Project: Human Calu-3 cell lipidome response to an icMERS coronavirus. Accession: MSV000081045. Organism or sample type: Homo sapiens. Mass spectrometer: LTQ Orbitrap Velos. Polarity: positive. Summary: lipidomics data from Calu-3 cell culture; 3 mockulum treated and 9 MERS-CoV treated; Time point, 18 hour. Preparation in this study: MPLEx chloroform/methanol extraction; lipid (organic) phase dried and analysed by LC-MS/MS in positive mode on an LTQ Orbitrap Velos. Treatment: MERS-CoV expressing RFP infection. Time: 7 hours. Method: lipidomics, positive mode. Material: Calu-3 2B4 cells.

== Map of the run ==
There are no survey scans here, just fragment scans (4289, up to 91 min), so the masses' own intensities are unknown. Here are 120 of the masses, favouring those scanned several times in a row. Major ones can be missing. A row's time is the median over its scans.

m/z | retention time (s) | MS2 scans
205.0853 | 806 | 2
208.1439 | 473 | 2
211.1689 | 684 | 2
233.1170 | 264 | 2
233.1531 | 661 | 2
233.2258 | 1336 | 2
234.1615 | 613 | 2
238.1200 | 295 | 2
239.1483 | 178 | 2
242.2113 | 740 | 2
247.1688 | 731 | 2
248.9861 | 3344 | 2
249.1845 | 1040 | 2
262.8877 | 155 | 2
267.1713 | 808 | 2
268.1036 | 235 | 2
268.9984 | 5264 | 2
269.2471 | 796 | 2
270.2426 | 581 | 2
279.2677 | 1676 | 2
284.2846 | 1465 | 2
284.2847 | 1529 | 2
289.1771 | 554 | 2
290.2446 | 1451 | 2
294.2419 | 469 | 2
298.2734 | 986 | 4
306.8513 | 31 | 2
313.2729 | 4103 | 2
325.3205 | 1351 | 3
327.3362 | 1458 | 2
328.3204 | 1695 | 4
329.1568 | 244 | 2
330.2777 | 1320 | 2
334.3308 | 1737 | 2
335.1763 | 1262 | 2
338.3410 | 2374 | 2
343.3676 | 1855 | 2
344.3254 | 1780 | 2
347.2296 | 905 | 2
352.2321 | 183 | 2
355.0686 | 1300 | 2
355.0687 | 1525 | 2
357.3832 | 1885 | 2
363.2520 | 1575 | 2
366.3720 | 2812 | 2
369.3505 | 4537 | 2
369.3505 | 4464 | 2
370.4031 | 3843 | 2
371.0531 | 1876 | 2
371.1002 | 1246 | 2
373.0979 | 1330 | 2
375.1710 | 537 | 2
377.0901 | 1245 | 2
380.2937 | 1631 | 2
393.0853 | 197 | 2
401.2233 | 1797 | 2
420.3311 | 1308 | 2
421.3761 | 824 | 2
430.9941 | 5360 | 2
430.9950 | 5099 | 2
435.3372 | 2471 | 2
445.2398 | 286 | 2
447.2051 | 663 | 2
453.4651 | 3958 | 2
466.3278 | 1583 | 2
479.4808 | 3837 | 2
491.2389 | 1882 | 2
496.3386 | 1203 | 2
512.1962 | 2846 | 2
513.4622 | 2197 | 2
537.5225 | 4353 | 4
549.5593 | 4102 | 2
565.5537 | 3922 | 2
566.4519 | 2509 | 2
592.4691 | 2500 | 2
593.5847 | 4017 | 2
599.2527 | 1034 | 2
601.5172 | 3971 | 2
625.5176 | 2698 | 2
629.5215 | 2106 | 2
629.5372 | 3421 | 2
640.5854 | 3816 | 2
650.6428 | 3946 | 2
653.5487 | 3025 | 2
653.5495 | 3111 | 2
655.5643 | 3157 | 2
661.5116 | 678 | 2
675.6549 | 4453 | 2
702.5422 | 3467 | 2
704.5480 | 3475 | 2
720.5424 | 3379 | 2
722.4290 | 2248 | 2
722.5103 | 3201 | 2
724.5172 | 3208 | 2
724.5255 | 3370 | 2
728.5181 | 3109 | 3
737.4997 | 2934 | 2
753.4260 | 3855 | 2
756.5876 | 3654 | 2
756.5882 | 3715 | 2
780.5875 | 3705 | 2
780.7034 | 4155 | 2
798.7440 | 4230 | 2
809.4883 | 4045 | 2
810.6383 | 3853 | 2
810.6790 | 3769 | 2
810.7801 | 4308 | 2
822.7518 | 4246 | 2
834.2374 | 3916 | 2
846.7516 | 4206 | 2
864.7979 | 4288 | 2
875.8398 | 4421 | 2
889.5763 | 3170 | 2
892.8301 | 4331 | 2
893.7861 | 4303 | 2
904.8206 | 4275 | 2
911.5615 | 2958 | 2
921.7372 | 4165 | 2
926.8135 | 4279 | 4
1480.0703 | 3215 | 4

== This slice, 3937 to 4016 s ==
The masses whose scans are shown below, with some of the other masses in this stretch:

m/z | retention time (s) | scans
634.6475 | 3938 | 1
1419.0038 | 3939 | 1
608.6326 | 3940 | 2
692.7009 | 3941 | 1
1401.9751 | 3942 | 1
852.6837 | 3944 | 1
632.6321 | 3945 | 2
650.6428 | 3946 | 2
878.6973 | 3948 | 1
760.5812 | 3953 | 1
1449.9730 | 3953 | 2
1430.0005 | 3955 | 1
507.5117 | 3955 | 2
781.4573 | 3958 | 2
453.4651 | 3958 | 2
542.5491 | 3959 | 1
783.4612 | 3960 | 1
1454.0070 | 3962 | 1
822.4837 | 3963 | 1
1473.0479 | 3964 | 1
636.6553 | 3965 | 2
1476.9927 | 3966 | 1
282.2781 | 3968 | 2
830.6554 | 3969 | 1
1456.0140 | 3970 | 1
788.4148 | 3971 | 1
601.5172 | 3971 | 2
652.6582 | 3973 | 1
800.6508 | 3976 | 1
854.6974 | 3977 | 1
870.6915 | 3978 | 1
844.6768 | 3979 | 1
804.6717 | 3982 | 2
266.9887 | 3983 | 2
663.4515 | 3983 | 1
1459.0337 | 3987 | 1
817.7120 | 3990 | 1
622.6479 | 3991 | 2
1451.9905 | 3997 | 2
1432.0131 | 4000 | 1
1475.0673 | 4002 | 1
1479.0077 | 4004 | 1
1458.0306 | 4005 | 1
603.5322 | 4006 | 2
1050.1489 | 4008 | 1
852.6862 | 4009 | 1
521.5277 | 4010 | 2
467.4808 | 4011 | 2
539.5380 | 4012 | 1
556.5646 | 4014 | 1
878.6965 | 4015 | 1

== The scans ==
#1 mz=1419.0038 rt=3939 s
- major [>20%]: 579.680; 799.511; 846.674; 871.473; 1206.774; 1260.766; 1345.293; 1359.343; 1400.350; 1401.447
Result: Tentative composition C77H146NO17P2+. A better scan would help confirm this. Much of the strong signal is not assigned to this ion.

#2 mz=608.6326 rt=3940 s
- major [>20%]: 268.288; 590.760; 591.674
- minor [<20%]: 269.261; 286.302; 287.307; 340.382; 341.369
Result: Tentative composition C40H82NO2+. Much of the strong signal is not assigned to this ion.

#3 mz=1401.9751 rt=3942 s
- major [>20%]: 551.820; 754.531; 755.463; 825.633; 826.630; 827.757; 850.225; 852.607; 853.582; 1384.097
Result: Tentative composition C77H143O17P2+. This ion alone may not settle the call. Much of the strong signal is not assigned to this ion.

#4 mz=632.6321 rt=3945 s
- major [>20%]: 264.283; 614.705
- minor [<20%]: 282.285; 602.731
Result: Ion formula C42H82NO2+; adduct and structure open. A better scan would help confirm this. Much of the strong signal is not assigned to this ion.

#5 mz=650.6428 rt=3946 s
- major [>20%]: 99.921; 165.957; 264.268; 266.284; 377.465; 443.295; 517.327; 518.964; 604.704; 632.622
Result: C42H84NO3+; most likely C42H83NO3 as [M+H]+. No structure assigned.

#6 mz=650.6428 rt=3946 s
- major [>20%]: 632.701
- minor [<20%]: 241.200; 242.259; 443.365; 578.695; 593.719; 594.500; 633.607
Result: Tentative composition C42H84NO3+. A better scan would help confirm this.

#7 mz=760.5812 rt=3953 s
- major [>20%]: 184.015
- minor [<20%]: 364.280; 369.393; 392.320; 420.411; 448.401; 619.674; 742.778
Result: Tentatively the lipid PC 34:1 (C42H82NO8P, [M+H]+). A better scan would help confirm this.
Assigned peaks:
m/z 184.015 C7H7NO3P+

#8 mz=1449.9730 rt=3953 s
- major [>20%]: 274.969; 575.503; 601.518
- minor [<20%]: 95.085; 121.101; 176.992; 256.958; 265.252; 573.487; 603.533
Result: Tentative composition C79H144NaO17P2+.
Assigned peaks:
m/z 274.969 C3H10NaO9P2+
m/z 265.252 C18H33O+
m/z 256.958 C3H8NaO8P2+
m/z 176.992 C3H7NaO5P+
m/z 121.101 C9H13+
m/z 95.085 C7H11+

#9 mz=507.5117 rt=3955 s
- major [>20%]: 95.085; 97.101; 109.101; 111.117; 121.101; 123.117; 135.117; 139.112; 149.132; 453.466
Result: Tentative composition C34H67O2+.
Assigned peaks:
m/z 453.466 C30H61O2+ (C4H6 lost)
m/z 149.132 C11H17+
m/z 139.112 C9H15O+
m/z 135.117 C10H15+
m/z 123.117 C9H15+
m/z 121.101 C9H13+
m/z 111.117 C8H15+
m/z 109.101 C8H13+
m/z 97.101 C7H13+
m/z 95.085 C7H11+

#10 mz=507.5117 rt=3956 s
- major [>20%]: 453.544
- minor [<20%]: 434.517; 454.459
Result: Tentative composition C34H67O2+. A better scan would help confirm this. Much of the strong signal is not assigned to this ion.

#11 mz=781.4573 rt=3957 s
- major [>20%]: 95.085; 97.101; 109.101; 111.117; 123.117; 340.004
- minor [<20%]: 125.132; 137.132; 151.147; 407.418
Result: Low-mass fragments fit 151.147 C11H19+, 137.132 C10H17+, 125.132 C9H17+, 123.117 C9H15+, 111.117 C8H15+, 109.101 C8H13+, 97.101 C7H13+, 95.085 C7H11+. No formula scored well. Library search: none.

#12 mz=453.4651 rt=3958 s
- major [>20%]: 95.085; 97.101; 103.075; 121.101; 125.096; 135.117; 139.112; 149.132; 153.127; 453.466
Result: Tentative composition C30H61O2+.
Assigned peaks:
m/z 453.466 C30H61O2+ (precursor)
m/z 153.127 C10H17O+
m/z 149.132 C11H17+
m/z 139.112 C9H15O+
m/z 135.117 C10H15+
m/z 125.096 C8H13O+
m/z 121.101 C9H13+
m/z 103.075 C5H11O2+
m/z 97.101 C7H13+
m/z 95.085 C7H11+

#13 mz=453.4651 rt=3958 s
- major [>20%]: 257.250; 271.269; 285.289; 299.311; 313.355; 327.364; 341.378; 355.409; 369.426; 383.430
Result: Tentative composition C30H61O2+. Much of the strong signal is not assigned to this ion.

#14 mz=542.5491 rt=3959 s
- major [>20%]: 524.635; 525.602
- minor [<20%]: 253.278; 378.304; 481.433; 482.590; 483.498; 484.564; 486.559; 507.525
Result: Tentative composition C34H72NO3+. A better scan would help confirm this. Much of the strong signal is not assigned to this ion.

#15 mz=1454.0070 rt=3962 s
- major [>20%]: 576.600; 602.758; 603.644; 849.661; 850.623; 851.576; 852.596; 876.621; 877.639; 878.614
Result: Tentative composition C81H147O17P2+. This ion alone may not settle the call. Much of the strong signal is not assigned to this ion.

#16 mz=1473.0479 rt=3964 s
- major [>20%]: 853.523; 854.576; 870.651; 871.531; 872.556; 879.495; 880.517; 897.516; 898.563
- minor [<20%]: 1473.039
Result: Tentative composition C81H152NO17P2+. A better scan would help confirm this. Much of the strong signal is not assigned to this ion.

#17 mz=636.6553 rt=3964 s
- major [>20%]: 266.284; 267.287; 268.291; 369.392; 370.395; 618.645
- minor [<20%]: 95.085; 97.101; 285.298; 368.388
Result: Reads as inorganic or metal-containing ion. A better scan would help confirm this.

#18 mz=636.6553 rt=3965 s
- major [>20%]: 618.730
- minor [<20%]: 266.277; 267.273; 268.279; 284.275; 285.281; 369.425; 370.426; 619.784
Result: Reads as inorganic or metal-containing ion.

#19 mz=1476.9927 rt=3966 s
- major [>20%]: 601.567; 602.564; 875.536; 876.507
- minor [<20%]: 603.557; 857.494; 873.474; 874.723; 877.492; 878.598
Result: Tentative composition C81H146NaO17P2+. What was isolated is the M+1 isotope of that ion.

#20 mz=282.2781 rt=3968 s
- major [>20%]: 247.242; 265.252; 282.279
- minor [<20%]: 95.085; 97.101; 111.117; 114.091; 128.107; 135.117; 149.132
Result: Tentatively the lipid FA 18:1 amide (C18H35NO, [M+H]+).
Assigned peaks:
m/z 282.279 C18H36NO+ (precursor)
m/z 265.252 C18H33O+ (NH3 lost)
m/z 247.242 C18H31+ (H2O + NH3 lost)
m/z 149.132 C11H17+
m/z 135.117 C10H15+
m/z 128.107 C7H14NO+
m/z 114.091 C6H12NO+
m/z 111.117 C8H15+
m/z 97.101 C7H13+
m/z 95.085 C7H11+

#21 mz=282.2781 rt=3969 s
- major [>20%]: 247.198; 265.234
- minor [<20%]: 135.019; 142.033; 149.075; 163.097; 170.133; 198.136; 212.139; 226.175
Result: Tentative composition C18H36NO+. Much of the strong signal is not assigned to this ion.

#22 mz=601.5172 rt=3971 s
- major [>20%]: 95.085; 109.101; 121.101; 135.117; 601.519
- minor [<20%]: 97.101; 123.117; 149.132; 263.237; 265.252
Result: C39H69O4+; most likely C39H70O5 as [M+H-H2O]+. No structure assigned.
Assigned peaks:
m/z 601.519 C39H69O4+ (precursor)
m/z 265.252 C18H33O+
m/z 263.237 C18H31O+
m/z 149.132 C11H17+
m/z 135.117 C10H15+
m/z 123.117 C9H15+
m/z 121.101 C9H13+
m/z 109.101 C8H13+
m/z 97.101 C7H13+
m/z 95.085 C7H11+

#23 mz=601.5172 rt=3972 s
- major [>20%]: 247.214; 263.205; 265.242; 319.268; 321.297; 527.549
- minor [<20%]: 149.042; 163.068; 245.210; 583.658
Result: Tentative composition C39H69O4+. A better scan would help confirm this.

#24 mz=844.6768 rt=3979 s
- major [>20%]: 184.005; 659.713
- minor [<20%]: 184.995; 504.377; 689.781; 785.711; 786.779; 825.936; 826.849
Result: Tentative composition C48H95NO8P+.

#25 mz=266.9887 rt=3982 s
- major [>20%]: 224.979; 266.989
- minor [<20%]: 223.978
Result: Reads as inorganic or metal-containing ion.

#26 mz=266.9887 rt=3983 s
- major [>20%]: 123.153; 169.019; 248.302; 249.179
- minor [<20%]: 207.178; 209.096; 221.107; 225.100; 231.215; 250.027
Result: Reads as inorganic or metal-containing ion. A better scan would help confirm this.

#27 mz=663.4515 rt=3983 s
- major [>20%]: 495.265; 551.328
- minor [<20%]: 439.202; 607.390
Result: [M+H]+ of C42H63O4P; probably Tris(2,4-di-tert-butylphenyl)phosphate, CC(C)(C)c1ccc(OP(=O)(Oc2ccc(C(C)(C)C)cc2C(C)(C)C)Oc2ccc(C(C)(C)C)cc2C(C)(C)C)c(C(C)(C)C)c1 or a near isomer.
Ranked candidates for C42H63O4P [M+H]+:
Tris(2,4-di-tert-butylphenyl)phosphate, CC(C)(C)c1ccc(OP(=O)(Oc2ccc(C(C)(C)C)cc2C(C)(C)C)Oc2ccc(C(C)(C)C)cc2C(C)(C)C)c(C(C)(C)C)c1 (40%)
tris(3,5-ditert-butylphenyl) phosphate, CC(C)(C)c1cc(OP(=O)(Oc2cc(C(C)(C)C)cc(C(C)(C)C)c2)Oc2cc(C(C)(C)C)cc(C(C)(C)C)c2)cc(C(C)(C)C)c1 (4%)
something else (56%)
Assigned peaks:
m/z 607.390 C38H56O4P+ (C4H8 lost)
m/z 551.328 C34H48O4P+
m/z 495.265 C30H40O4P+
m/z 439.202 C26H32O4P+

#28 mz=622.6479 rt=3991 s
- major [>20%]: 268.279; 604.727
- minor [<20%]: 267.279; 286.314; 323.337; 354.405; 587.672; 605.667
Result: Ion formula C41H84NO2+; adduct and structure open. A better scan would help confirm this. Much of the strong signal is not assigned to this ion.

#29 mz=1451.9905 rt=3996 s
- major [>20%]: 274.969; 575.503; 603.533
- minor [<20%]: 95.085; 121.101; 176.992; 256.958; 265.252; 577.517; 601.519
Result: C79H146NaO17P2+; most likely C79H146O17P2 as [M+Na]+. No structure assigned.
Assigned peaks:
m/z 274.969 C3H10NaO9P2+
m/z 265.252 C18H33O+
m/z 256.958 C3H8NaO8P2+
m/z 176.992 C3H7NaO5P+
m/z 95.085 C7H11+

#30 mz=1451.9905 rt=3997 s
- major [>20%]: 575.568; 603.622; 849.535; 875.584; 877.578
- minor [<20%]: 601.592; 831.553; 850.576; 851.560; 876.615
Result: Tentative composition C79H146NaO17P2+. A better scan would help confirm this. Much of the strong signal is not assigned to this ion.

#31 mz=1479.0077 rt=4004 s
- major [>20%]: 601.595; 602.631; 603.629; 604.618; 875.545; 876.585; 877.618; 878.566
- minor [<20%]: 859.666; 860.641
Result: Tentative composition C81H148NaO17P2+. What was isolated is the M+1 isotope of that ion.

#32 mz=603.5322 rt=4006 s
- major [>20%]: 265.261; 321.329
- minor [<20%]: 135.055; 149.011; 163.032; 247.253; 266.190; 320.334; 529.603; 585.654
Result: Ion formula C39H71O4+; adduct and structure open. A better scan would help confirm this.

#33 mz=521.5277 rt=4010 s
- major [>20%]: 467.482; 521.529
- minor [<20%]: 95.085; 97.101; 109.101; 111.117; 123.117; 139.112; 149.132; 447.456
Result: Reads as inorganic or metal-containing ion. A better scan would help confirm this.

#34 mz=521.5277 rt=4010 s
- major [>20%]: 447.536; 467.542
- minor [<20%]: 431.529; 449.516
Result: Reads as inorganic or metal-containing ion. A better scan would help confirm this.

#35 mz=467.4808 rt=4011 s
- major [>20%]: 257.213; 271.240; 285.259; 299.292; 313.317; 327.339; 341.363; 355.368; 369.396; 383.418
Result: Tentative composition C31H63O2+. A better scan would help confirm this. Much of the strong signal is not assigned to this ion.

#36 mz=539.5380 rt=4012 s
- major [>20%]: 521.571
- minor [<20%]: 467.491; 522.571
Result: Tentative composition C35H71O3+. This ion alone may not settle the call. Much of the strong signal is not assigned to this ion.

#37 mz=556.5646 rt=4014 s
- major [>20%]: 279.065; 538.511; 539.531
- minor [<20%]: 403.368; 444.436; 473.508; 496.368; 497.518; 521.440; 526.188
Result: Tentative composition C35H74NO3+.

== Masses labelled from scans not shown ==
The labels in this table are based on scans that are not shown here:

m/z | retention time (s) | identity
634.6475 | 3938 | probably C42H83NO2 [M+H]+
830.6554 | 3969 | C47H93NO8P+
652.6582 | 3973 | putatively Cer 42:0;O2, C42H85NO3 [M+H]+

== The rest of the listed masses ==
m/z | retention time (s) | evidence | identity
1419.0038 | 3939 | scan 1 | tentatively C77H146NO17P2+ (the spectrum may be mixed)
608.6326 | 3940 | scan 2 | tentatively C40H82NO2+ (the spectrum may be mixed)
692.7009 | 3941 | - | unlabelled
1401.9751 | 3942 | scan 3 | tentatively C77H143O17P2+ (the spectrum may be mixed)
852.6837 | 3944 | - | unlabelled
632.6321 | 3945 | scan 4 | probably C42H82NO2+ (the spectrum may be mixed)
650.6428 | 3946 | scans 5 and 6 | probably C42H83NO3 [M+H]+
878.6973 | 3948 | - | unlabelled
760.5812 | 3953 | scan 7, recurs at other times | tentatively PC 34:1, C42H82NO8P [M+H]+ (perhaps background, or a peak's tail)
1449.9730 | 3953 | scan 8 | tentatively C79H144NaO17P2+
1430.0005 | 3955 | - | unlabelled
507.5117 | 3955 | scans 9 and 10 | tentatively C34H67O2+
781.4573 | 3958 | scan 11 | unlabelled
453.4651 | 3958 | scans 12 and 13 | tentatively C30H61O2+
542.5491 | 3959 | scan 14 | tentatively C34H72NO3+ (the spectrum may be mixed)
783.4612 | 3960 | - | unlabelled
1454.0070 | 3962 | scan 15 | tentatively C81H147O17P2+ (the spectrum may be mixed)
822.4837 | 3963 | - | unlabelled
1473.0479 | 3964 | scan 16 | tentatively C81H152NO17P2+ (the spectrum may be mixed)
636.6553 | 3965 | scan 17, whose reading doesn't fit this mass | unlabelled
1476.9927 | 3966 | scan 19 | perhaps an isotope peak of C81H146NaO17P2+
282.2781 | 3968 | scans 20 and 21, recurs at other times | tentatively FA 18:1 amide, C18H35NO [M+H]+, usually a lab contaminant (perhaps background, or a peak's tail)
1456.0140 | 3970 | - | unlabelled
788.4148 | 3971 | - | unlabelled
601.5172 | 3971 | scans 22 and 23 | probably C39H70O5 [M+H-H2O]+
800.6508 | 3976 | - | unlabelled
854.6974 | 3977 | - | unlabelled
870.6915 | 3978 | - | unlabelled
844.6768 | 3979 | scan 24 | tentatively C48H95NO8P+
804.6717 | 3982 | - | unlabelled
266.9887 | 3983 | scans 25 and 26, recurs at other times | probably an inorganic or metal-containing ion (perhaps background, or a peak's tail)
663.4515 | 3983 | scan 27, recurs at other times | likely Tris(2,4-di-tert-butylphenyl)phosphate or an isomer, C42H63O4P [M+H]+, usually a lab contaminant (perhaps background, or a peak's tail)
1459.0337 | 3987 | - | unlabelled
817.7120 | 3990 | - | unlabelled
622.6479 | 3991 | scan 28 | probably C41H84NO2+ (the spectrum may be mixed)
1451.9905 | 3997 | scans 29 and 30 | probably C79H146O17P2 [M+Na]+
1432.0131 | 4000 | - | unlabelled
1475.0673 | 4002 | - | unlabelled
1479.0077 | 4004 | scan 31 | perhaps an isotope peak of C81H148NaO17P2+
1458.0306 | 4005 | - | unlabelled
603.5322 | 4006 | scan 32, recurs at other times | probably C39H71O4+ (perhaps background, or a peak's tail)
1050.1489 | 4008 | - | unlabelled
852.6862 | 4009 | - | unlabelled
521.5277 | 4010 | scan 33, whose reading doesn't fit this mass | unlabelled
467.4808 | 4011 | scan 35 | tentatively C31H63O2+ (the spectrum may be mixed)
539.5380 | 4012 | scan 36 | tentatively C35H71O3+ (the spectrum may be mixed)
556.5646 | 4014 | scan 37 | tentatively C35H74NO3+
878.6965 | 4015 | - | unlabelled